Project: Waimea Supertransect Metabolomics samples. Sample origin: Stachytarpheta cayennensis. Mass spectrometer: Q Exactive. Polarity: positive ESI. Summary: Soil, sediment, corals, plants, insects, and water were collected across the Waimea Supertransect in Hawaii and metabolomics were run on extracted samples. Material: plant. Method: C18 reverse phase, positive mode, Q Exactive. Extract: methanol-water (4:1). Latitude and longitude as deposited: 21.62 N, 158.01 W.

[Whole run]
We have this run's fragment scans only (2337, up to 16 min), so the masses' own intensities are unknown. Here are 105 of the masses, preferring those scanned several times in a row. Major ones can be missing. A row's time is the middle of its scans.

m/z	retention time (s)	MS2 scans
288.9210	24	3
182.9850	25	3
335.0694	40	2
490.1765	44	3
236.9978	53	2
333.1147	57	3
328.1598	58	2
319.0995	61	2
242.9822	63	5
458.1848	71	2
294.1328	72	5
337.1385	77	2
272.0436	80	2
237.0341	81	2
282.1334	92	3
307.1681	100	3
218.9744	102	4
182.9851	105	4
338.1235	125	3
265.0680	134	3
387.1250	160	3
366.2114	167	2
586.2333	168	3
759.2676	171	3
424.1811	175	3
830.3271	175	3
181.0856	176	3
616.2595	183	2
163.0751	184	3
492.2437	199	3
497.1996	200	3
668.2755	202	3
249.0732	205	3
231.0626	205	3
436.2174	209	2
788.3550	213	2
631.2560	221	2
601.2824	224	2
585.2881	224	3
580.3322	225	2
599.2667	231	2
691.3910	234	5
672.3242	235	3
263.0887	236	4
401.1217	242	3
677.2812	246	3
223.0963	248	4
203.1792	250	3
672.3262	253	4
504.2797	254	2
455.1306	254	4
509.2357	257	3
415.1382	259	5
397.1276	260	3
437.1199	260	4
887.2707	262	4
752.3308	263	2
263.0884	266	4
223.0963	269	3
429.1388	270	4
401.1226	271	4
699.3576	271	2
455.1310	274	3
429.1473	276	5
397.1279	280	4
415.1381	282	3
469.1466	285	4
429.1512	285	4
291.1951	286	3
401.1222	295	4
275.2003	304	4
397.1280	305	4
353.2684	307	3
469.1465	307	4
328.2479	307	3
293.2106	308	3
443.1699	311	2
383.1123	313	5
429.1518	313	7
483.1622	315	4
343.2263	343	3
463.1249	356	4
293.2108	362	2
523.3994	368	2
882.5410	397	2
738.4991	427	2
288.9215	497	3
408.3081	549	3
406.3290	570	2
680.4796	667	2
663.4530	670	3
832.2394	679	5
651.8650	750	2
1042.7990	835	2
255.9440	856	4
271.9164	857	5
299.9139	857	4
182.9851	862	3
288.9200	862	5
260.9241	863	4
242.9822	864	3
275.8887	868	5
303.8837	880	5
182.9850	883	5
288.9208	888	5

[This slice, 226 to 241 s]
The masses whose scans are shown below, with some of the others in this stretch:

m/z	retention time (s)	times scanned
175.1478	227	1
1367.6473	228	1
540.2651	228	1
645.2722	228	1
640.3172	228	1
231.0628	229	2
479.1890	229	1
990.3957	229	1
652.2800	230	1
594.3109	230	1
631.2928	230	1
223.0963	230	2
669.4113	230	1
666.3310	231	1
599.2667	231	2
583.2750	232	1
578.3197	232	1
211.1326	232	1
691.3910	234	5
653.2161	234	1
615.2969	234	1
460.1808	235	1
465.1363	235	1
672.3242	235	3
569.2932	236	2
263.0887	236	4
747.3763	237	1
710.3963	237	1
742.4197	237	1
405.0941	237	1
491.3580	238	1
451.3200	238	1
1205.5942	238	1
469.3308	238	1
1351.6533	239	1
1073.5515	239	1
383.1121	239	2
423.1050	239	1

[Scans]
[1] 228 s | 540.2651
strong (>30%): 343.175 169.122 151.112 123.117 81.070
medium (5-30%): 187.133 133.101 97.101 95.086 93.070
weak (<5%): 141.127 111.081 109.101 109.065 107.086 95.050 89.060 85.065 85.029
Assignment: C23H42NO13+; most likely C23H38O13 as [M+NH4]+. No structure assigned.
Annotated peaks:
- m/z 81.070 C6H9+
- m/z 93.070 C7H9+
- m/z 95.086 C7H11+
- m/z 97.101 C7H13+
- m/z 109.101 C8H13+
- m/z 123.117 C9H15+
- m/z 133.101 C10H13+
- m/z 151.112 C10H15O+
- m/z 169.122 C10H17O2+
- m/z 187.133 C10H19O3+
- m/z 343.175 C17H27O7+

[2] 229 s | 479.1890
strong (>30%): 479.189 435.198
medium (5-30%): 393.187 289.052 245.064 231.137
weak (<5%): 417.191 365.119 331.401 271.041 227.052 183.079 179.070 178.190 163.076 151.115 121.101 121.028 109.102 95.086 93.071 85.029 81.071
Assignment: C22H32NaO10+; most likely C22H32O10 as [M+Na]+. No structure assigned.
Annotated peaks:
- m/z 81.071 C6H9+
- m/z 85.029 C4H5O2+
- m/z 93.071 C7H9+
- m/z 95.086 C7H11+
- m/z 109.102 C8H13+
- m/z 121.028 C7H5O2+
- m/z 121.101 C9H13+
- m/z 163.076 C10H11O2+
- m/z 179.070 C10H11O3+
- m/z 183.079 C11H12NaO+
- m/z 227.052 C8H12NaO6+
- m/z 435.198 C21H32NaO8+ (loss of CO2)
- m/z 479.189 C22H32NaO10+ precursor
Structure candidates for C22H32O10 [M+Na]+, most likely first:
- CC1=CC(=O)CC(C)(C)C1C=CC(C)OC1OC(COC(=O)CC(=O)O)C(O)C(O)C1O (in silico), p=10%
- none of these, p=90%

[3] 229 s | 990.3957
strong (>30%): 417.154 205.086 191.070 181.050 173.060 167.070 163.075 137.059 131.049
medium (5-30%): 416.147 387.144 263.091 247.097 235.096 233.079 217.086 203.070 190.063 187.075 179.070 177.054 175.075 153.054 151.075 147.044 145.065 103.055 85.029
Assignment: C48H64NO21+; most likely C48H60O21 as [M+NH4]+. No structure assigned. Likely class: Lignan glycosides.
Annotated peaks:
- m/z 85.029 C4H5O2+
- m/z 103.055 C8H7+
- m/z 131.049 C9H7O+
- m/z 137.059 C8H9O2+
- m/z 145.065 C10H9O+
- m/z 147.044 C9H7O2+
- m/z 151.075 C9H11O2+
- m/z 153.054 C8H9O3+
- m/z 163.075 C10H11O2+
- m/z 167.070 C9H11O3+
- m/z 173.060 C11H9O2+
- m/z 175.075 C11H11O2+
- m/z 177.054 C10H9O3+
- m/z 179.070 C10H11O3+
- m/z 181.050 C9H9O4+
- m/z 187.075 C12H11O2+
- m/z 191.070 C11H11O3+
- m/z 203.070 C12H11O3+
- m/z 205.086 C12H13O3+
- m/z 217.086 C13H13O3+
- m/z 247.097 C14H15O4+
- m/z 263.091 C14H15O5+
- m/z 387.144 C21H23O7+
- m/z 416.147 C22H24O8+•
- m/z 417.154 C22H25O8+

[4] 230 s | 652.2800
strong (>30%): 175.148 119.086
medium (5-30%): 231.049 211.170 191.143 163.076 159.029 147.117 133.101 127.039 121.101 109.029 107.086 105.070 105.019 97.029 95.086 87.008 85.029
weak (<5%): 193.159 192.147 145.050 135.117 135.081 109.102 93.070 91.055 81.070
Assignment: C28H46NO16+; most likely C28H42O16 as [M+NH4]+. No structure assigned.
Annotated peaks:
- m/z 81.070 C6H9+
- m/z 85.029 C4H5O2+
- m/z 87.008 C3H3O3+
- m/z 95.086 C7H11+
- m/z 97.029 C5H5O2+
- m/z 105.019 C3H5O4+
- m/z 105.070 C8H9+
- m/z 107.086 C8H11+
- m/z 109.029 C6H5O2+
- m/z 119.086 C9H11+
- m/z 121.101 C9H13+
- m/z 127.039 C6H7O3+
- m/z 133.101 C10H13+
- m/z 135.117 C10H15+
- m/z 145.050 C6H9O4+
- m/z 147.117 C11H15+
- m/z 159.029 C6H7O5+
- m/z 163.076 C10H11O2+
- m/z 175.148 C13H19+
- m/z 191.143 C13H19O+
- m/z 211.170 C13H23O2+
- m/z 231.049 C9H11O7+

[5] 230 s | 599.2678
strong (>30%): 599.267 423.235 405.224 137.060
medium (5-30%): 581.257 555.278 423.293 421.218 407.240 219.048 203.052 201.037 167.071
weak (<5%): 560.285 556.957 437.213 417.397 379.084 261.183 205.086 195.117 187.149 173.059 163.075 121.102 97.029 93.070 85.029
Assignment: C27H44NaO13+; most likely C27H44O13 as [M+Na]+. No structure assigned.
Annotated peaks:
- m/z 137.060 C8H9O2+
- m/z 167.071 C9H11O3+
- m/z 201.037 C6H10NaO6+
- m/z 203.052 C6H12NaO6+
- m/z 219.048 C6H12NaO7+
- m/z 379.084 C12H20NaO12+
- m/z 405.224 C21H34NaO6+
- m/z 407.240 C21H36NaO6+
- m/z 423.235 C21H36NaO7+
- m/z 555.278 C26H44NaO11+ (loss of CO2)
- m/z 581.257 C27H42NaO12+ (loss of H2O)
- m/z 599.267 C27H44NaO13+ precursor

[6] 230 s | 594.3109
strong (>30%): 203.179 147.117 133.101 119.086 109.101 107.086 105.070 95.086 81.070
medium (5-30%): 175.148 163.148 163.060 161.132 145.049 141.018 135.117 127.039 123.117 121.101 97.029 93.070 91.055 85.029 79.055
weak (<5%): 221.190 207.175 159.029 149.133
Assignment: Appears at about the same time as scan 5, and the two masses fit one molecule, C27H44O13, as [M+Na]+ there and [M+NH4]+ here. So this ion is probably C27H48NO13+.
Annotated peaks:
- m/z 79.055 C6H7+
- m/z 81.070 C6H9+
- m/z 85.029 C4H5O2+
- m/z 91.055 C7H7+
- m/z 93.070 C7H9+
- m/z 95.086 C7H11+
- m/z 97.029 C5H5O2+
- m/z 105.070 C8H9+
- m/z 107.086 C8H11+
- m/z 109.101 C8H13+
- m/z 119.086 C9H11+
- m/z 121.101 C9H13+
- m/z 123.117 C9H15+
- m/z 127.039 C6H7O3+
- m/z 133.101 C10H13+
- m/z 135.117 C10H15+
- m/z 141.018 C6H5O4+
- m/z 145.049 C6H9O4+
- m/z 147.117 C11H15+
- m/z 149.133 C11H17+
- m/z 159.029 C6H7O5+
- m/z 161.132 C12H17+
- m/z 163.060 C6H11O5+
- m/z 163.148 C12H19+
- m/z 175.148 C13H19+
- m/z 203.179 C15H23+
- m/z 207.175 C14H23O+
- m/z 221.190 C15H25O+

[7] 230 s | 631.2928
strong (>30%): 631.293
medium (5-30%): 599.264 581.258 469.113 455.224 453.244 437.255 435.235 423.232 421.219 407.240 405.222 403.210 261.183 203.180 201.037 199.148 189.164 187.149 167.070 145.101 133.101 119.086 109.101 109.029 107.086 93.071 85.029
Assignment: The ion is best explained as C23H47ClF3N4O10+.
Annotated peaks:
- m/z 85.029 C4H5O2+
- m/z 109.101 C8H13+
- m/z 133.101 C10H13+
- m/z 145.101 C11H13+
- m/z 189.164 C14H21+
- m/z 199.148 C15H19+
- m/z 203.180 C15H23+
- m/z 261.183 C15H24F3+
- m/z 405.222 C18H36ClF2O5+
- m/z 455.224 C16H35ClF3N4O5+
- m/z 581.258 C22H41ClF3N4O8+
- m/z 631.293 C23H47ClF3N4O10+ precursor

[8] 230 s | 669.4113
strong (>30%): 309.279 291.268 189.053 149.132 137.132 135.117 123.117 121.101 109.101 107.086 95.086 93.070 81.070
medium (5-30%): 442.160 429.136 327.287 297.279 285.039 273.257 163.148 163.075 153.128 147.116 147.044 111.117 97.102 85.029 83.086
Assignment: Low-mass fragments fit 163.148 C12H19+, 153.128 C10H17O+, 149.132 C11H17+, 137.132 C10H17+, 135.117 C10H15+, 123.117 C9H15+, 121.101 C9H13+, 111.117 C8H15+, 109.101 C8H13+, 107.086 C8H11+, 97.102 C7H13+, 95.086 C7H11+, 93.070 C7H9+. Formula: undetermined. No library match.

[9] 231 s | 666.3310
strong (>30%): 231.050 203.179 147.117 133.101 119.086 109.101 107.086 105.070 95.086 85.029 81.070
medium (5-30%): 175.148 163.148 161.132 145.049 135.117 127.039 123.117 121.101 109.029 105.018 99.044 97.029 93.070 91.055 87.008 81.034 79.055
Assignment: C30H52NO15+; most likely C30H48O15 as [M+NH4]+. No structure assigned.
Annotated peaks:
- m/z 79.055 C6H7+
- m/z 81.034 C5H5O+
- m/z 81.070 C6H9+
- m/z 85.029 C4H5O2+
- m/z 87.008 C3H3O3+
- m/z 91.055 C7H7+
- m/z 93.070 C7H9+
- m/z 95.086 C7H11+
- m/z 97.029 C5H5O2+
- m/z 99.044 C5H7O2+
- m/z 105.018 C3H5O4+
- m/z 105.070 C8H9+
- m/z 107.086 C8H11+
- m/z 109.029 C6H5O2+
- m/z 109.101 C8H13+
- m/z 119.086 C9H11+
- m/z 121.101 C9H13+
- m/z 123.117 C9H15+
- m/z 127.039 C6H7O3+
- m/z 133.101 C10H13+
- m/z 135.117 C10H15+
- m/z 145.049 C6H9O4+
- m/z 147.117 C11H15+
- m/z 161.132 C12H17+
- m/z 163.148 C12H19+
- m/z 175.148 C13H19+
- m/z 203.179 C15H23+
- m/z 231.050 C9H11O7+

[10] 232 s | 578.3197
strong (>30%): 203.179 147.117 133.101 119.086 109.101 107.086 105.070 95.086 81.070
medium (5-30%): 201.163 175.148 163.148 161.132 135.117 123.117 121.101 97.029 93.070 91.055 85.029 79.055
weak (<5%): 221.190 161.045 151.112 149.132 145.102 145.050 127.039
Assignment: Low-mass fragments fit 163.148 C12H19+, 161.132 C12H17+, 147.117 C11H15+, 135.117 C10H15+, 133.101 C10H13+, 123.117 C9H15+, 121.101 C9H13+, 119.086 C9H11+, 109.101 C8H13+, 107.086 C8H11+, 105.070 C8H9+, 97.029 C5H5O2+, 95.086 C7H11+, 93.070 C7H9+. Formula: undetermined. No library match.

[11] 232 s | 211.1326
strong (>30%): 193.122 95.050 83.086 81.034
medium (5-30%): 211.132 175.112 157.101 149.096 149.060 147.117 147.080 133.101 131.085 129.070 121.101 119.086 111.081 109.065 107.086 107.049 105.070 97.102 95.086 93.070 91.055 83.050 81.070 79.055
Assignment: The ion is C12H19O3+.
Annotated peaks:
- m/z 79.055 C6H7+
- m/z 81.034 C5H5O+
- m/z 81.070 C6H9+
- m/z 83.050 C5H7O+
- m/z 83.086 C6H11+
- m/z 91.055 C7H7+
- m/z 93.070 C7H9+
- m/z 95.050 C6H7O+
- m/z 95.086 C7H11+
- m/z 97.102 C7H13+
- m/z 105.070 C8H9+
- m/z 107.049 C7H7O+
- m/z 107.086 C8H11+
- m/z 109.065 C7H9O+
- m/z 111.081 C7H11O+
- m/z 119.086 C9H11+ (loss of C3H8O3)
- m/z 121.101 C9H13+ (loss of C3H6O3)
- m/z 129.070 C10H9+
- m/z 131.085 C10H11+
- m/z 133.101 C10H13+ (loss of C2H6O3)
- m/z 147.080 C10H11O+
- m/z 147.117 C11H15+ (loss of CH2O2 + H2O)
- m/z 149.060 C9H9O2+
- m/z 149.096 C10H13O+ (loss of C2H6O2)
- m/z 157.101 C12H13+ (loss of 3 H2O)
- m/z 175.112 C12H15O+ (loss of 2 H2O)
- m/z 193.122 C12H17O2+ (loss of H2O)
- m/z 211.132 C12H19O3+ precursor
Structure candidates for C12H18O3 [M+H]+, most likely first:
- 2-furan-octanoic acid, O=C(O)CCCCCCCc1ccco1, p=33%
- none of these, p=67%

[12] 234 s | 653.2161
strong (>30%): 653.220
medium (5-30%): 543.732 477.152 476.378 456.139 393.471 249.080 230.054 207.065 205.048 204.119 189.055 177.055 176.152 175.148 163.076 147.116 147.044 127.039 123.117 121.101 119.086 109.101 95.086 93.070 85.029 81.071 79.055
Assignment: Low-mass fragments fit 127.039 C6H7O3+, 123.117 C9H15+, 121.101 C9H13+, 119.086 C9H11+, 109.101 C8H13+, 95.086 C7H11+, 93.070 C7H9+, 85.029 C4H5O2+. Formula: undetermined. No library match.

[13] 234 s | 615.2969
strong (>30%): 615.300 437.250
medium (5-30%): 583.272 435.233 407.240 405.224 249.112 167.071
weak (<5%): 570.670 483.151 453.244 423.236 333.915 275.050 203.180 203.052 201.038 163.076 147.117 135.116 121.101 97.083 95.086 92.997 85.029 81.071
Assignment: Level 4: C23H47ClF3N4O9+.
Annotated peaks:
- m/z 81.071 C6H9+
- m/z 85.029 C4H5O2+
- m/z 95.086 C7H11+
- m/z 121.101 C9H13+
- m/z 135.116 C10H15+
- m/z 423.236 C21H34F3O5+
- m/z 583.272 C22H43ClF3N4O8+ (loss of CH4O)
- m/z 615.300 C23H47ClF3N4O9+ precursor

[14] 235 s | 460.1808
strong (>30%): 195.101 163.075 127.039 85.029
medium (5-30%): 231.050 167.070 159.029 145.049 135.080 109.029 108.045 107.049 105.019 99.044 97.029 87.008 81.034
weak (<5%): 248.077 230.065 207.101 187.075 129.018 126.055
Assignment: C20H30NO11+; most likely C20H26O11 as [M+NH4]+. No structure assigned.
Annotated peaks:
- m/z 81.034 C5H5O+
- m/z 85.029 C4H5O2+
- m/z 87.008 C3H3O3+
- m/z 97.029 C5H5O2+
- m/z 99.044 C5H7O2+
- m/z 105.019 C3H5O4+
- m/z 107.049 C7H7O+
- m/z 109.029 C6H5O2+
- m/z 127.039 C6H7O3+
- m/z 135.080 C9H11O+
- m/z 145.049 C6H9O4+
- m/z 159.029 C6H7O5+
- m/z 163.075 C10H11O2+
- m/z 167.070 C9H11O3+
- m/z 195.101 C11H15O3+
- m/z 231.050 C9H11O7+
Structure candidates for C20H26O11 [M+NH4]+, most likely first:
- C=CCc1cc(OC)c(OC2OC(COC(=O)CC(=O)O)C(O)C(O)C2O)c(OC)c1 (in silico), p=11%
- none of these, p=89%

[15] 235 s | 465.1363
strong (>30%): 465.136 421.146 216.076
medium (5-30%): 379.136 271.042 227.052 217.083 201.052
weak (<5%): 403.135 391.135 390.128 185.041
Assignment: Appears at about the same time as scan 14, and together they fit one molecule, C20H26O11, as [M+NH4]+ there and [M+Na]+ here. So this ion is probably C20H26NaO11+.
Annotated peaks:
- m/z 201.052 C10H10NaO3+
- m/z 216.076 C11H13NaO3+•
- m/z 217.083 C11H14NaO3+
- m/z 227.052 C8H12NaO6+
- m/z 271.042 C9H12NaO8+
- m/z 379.136 C17H24NaO8+ (loss of C3H2O3)
- m/z 421.146 C19H26NaO9+ (loss of CO2)
- m/z 465.136 C20H26NaO11+ precursor
Structure candidates for C20H26O11 [M+Na]+, most likely first:
- CC=Cc1cc(OC)c(OC2OC(COC(=O)CC(=O)O)C(O)C(O)C2O)c(OC)c1 (in silico), p=18%
- none of these, p=82%

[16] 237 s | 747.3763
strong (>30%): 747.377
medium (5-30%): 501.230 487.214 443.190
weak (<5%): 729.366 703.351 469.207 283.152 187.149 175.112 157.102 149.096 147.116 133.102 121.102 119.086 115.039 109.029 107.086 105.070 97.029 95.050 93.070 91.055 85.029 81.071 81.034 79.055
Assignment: C34H60NaO16+; most likely C34H60O16 as [M+Na]+. No structure assigned.
Annotated peaks:
- m/z 79.055 C6H7+
- m/z 81.034 C5H5O+
- m/z 81.071 C6H9+
- m/z 85.029 C4H5O2+
- m/z 91.055 C7H7+
- m/z 93.070 C7H9+
- m/z 95.050 C6H7O+
- m/z 97.029 C5H5O2+
- m/z 105.070 C8H9+
- m/z 107.086 C8H11+
- m/z 109.029 C6H5O2+
- m/z 115.039 C5H7O3+
- m/z 119.086 C9H11+
- m/z 121.102 C9H13+
- m/z 133.102 C10H13+
- m/z 147.116 C11H15+
- m/z 149.096 C10H13O+
- m/z 157.102 C12H13+
- m/z 175.112 C12H15O+
- m/z 187.149 C14H19+
- m/z 283.152 C13H24NaO5+
- m/z 443.190 C19H32NaO10+
- m/z 487.214 C21H36NaO11+
- m/z 501.230 C22H38NaO11+
- m/z 703.351 C32H56NaO15+ (loss of C2H4O)
- m/z 729.366 C34H58NaO15+ (loss of H2O)
- m/z 747.377 C34H60NaO16+ precursor

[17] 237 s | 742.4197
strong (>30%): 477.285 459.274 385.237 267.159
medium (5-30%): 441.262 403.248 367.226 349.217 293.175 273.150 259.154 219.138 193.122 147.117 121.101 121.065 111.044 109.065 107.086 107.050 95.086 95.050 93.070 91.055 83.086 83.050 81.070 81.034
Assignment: Comes out with scan 16, and together they fit one molecule, C34H60O16, as [M+Na]+ there and [M+NH4]+ here. The ion is then C34H64NO16+.
Annotated peaks:
- m/z 81.034 C5H5O+
- m/z 81.070 C6H9+
- m/z 83.050 C5H7O+
- m/z 83.086 C6H11+
- m/z 91.055 C7H7+
- m/z 93.070 C7H9+
- m/z 95.050 C6H7O+
- m/z 95.086 C7H11+
- m/z 107.050 C7H7O+
- m/z 107.086 C8H11+
- m/z 109.065 C7H9O+
- m/z 111.044 C6H7O2+
- m/z 121.065 C8H9O+
- m/z 121.101 C9H13+
- m/z 147.117 C11H15+
- m/z 193.122 C12H17O2+
- m/z 219.138 C14H19O2+
- m/z 259.154 C13H23O5+
- m/z 267.159 C15H23O4+
- m/z 293.175 C17H25O4+
- m/z 349.217 C24H29O2+
- m/z 367.226 C24H31O3+
- m/z 385.237 C24H33O4+
- m/z 403.248 C24H35O5+

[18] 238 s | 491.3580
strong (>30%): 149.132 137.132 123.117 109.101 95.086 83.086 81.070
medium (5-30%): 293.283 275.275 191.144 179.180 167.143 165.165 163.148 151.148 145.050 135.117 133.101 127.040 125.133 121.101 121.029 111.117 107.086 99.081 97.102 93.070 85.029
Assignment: Low-mass fragments fit 167.143 C11H19O+, 151.148 C11H19+, 149.132 C11H17+, 145.050 C6H9O4+, 137.132 C10H17+, 135.117 C10H15+, 133.101 C10H13+, 125.133 C9H17+, 123.117 C9H15+, 121.101 C9H13+, 111.117 C8H15+, 109.101 C8H13+, 107.086 C8H11+, 97.102 C7H13+, 95.086 C7H11+, 93.070 C7H9+, 85.029 C4H5O2+, 83.086 C6H11+. Formula: undetermined. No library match.

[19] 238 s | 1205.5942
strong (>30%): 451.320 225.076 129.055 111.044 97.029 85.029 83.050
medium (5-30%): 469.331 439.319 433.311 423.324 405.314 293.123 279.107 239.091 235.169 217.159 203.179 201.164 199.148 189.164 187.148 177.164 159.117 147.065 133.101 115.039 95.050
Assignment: The ion is C58H93O26+.
Annotated peaks:
- m/z 83.050 C5H7O+
- m/z 85.029 C4H5O2+
- m/z 95.050 C6H7O+
- m/z 97.029 C5H5O2+
- m/z 111.044 C6H7O2+
- m/z 115.039 C5H7O3+
- m/z 129.055 C6H9O3+
- m/z 133.101 C10H13+
- m/z 147.065 C6H11O4+
- m/z 159.117 C12H15+
- m/z 177.164 C13H21+
- m/z 187.148 C14H19+
- m/z 189.164 C14H21+
- m/z 199.148 C15H19+
- m/z 201.164 C15H21+
- m/z 203.179 C15H23+
- m/z 217.159 C15H21O+
- m/z 225.076 C11H13O5+
- m/z 235.169 C15H23O2+
- m/z 239.091 C12H15O5+
- m/z 279.107 C11H19O8+
- m/z 293.123 C12H21O8+
- m/z 433.311 C30H41O2+
- m/z 451.320 C30H43O3+
- m/z 469.331 C30H45O4+

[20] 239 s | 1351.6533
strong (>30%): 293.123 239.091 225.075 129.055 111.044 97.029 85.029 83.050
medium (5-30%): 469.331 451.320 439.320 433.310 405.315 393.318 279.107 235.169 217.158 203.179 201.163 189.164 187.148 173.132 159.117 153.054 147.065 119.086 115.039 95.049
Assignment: The ion is C64H103O30+. Likely class: Prenol lipids.
Annotated peaks:
- m/z 83.050 C5H7O+
- m/z 85.029 C4H5O2+
- m/z 95.049 C6H7O+
- m/z 97.029 C5H5O2+
- m/z 111.044 C6H7O2+
- m/z 115.039 C5H7O3+
- m/z 119.086 C9H11+
- m/z 129.055 C6H9O3+
- m/z 147.065 C6H11O4+
- m/z 153.054 C8H9O3+
- m/z 159.117 C12H15+
- m/z 173.132 C13H17+
- m/z 187.148 C14H19+
- m/z 189.164 C14H21+
- m/z 201.163 C15H21+
- m/z 203.179 C15H23+
- m/z 217.158 C15H21O+
- m/z 225.075 C11H13O5+
- m/z 235.169 C15H23O2+
- m/z 239.091 C12H15O5+
- m/z 279.107 C11H19O8+
- m/z 293.123 C12H21O8+
- m/z 405.315 C29H41O+
- m/z 433.310 C30H41O2+
- m/z 439.320 C29H43O3+
- m/z 451.320 C30H43O3+
- m/z 469.331 C30H45O4+

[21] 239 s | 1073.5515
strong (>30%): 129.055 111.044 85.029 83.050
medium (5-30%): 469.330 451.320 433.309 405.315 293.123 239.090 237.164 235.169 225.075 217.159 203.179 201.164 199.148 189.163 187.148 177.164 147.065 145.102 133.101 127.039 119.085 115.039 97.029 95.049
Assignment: The ion is C53H85O22+.
Annotated peaks:
- m/z 83.050 C5H7O+
- m/z 85.029 C4H5O2+
- m/z 95.049 C6H7O+
- m/z 97.029 C5H5O2+
- m/z 111.044 C6H7O2+
- m/z 115.039 C5H7O3+
- m/z 119.085 C9H11+
- m/z 127.039 C6H7O3+
- m/z 129.055 C6H9O3+
- m/z 133.101 C10H13+
- m/z 145.102 C11H13+
- m/z 147.065 C6H11O4+
- m/z 177.164 C13H21+
- m/z 187.148 C14H19+
- m/z 189.163 C14H21+
- m/z 199.148 C15H19+
- m/z 201.164 C15H21+
- m/z 203.179 C15H23+
- m/z 217.159 C15H21O+
- m/z 225.075 C11H13O5+
- m/z 235.169 C15H23O2+
- m/z 237.164 C18H21+
- m/z 293.123 C12H21O8+
- m/z 405.315 C29H41O+
- m/z 433.309 C30H41O2+
- m/z 451.320 C30H43O3+
- m/z 469.330 C30H45O4+

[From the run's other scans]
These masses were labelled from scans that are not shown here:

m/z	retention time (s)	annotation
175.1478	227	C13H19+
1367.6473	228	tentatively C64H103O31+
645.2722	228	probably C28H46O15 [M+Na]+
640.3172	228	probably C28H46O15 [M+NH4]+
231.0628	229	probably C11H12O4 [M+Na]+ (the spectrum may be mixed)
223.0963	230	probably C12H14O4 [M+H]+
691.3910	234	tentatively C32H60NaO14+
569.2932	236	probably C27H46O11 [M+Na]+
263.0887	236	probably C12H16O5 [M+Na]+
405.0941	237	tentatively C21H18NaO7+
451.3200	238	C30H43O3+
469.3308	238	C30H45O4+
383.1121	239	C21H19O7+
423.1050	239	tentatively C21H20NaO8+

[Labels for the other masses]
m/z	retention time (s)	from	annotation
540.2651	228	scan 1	probably C23H38O13 [M+NH4]+
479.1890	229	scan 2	probably C22H32O10 [M+Na]+
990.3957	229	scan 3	probably C48H60O21 [M+NH4]+
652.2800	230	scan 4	probably C28H42O16 [M+NH4]+
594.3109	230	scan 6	probably C27H44O13 [M+NH4]+
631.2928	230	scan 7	C23H47ClF3N4O10+
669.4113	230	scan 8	unassigned
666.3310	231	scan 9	probably C30H48O15 [M+NH4]+
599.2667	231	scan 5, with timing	probably [M+Na]+ of the molecule that gives 594.3109 (C27H44O13)
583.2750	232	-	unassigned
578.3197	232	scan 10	unassigned
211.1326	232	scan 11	C12H19O3+
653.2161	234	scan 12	unassigned
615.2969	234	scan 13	C23H47ClF3N4O9+
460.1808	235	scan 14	probably C20H26O11 [M+NH4]+
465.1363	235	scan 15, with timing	probably [M+Na]+ of the molecule that gives 460.1808 (C20H26O11)
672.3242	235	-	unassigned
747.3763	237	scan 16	probably C34H60O16 [M+Na]+
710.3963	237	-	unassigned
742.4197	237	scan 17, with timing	probably [M+NH4]+ of the molecule that gives 747.3763 (C34H60O16)
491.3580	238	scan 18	unassigned
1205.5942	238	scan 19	C58H93O26+
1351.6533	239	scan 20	C64H103O30+
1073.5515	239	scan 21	C53H85O22+

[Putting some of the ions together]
- At 230 s, 2 masses probably come from one molecule, C27H44O13: 594.3109 [M+NH4]+ and 599.2667 [M+Na]+.
- At 235 s, 2 masses probably come from one molecule, C20H26O11: 460.1808 [M+NH4]+ and 465.1363 [M+Na]+.
- At 237 s, 2 masses probably come from one molecule, C34H60O16: 747.3763 [M+Na]+ and 742.4197 [M+NH4]+.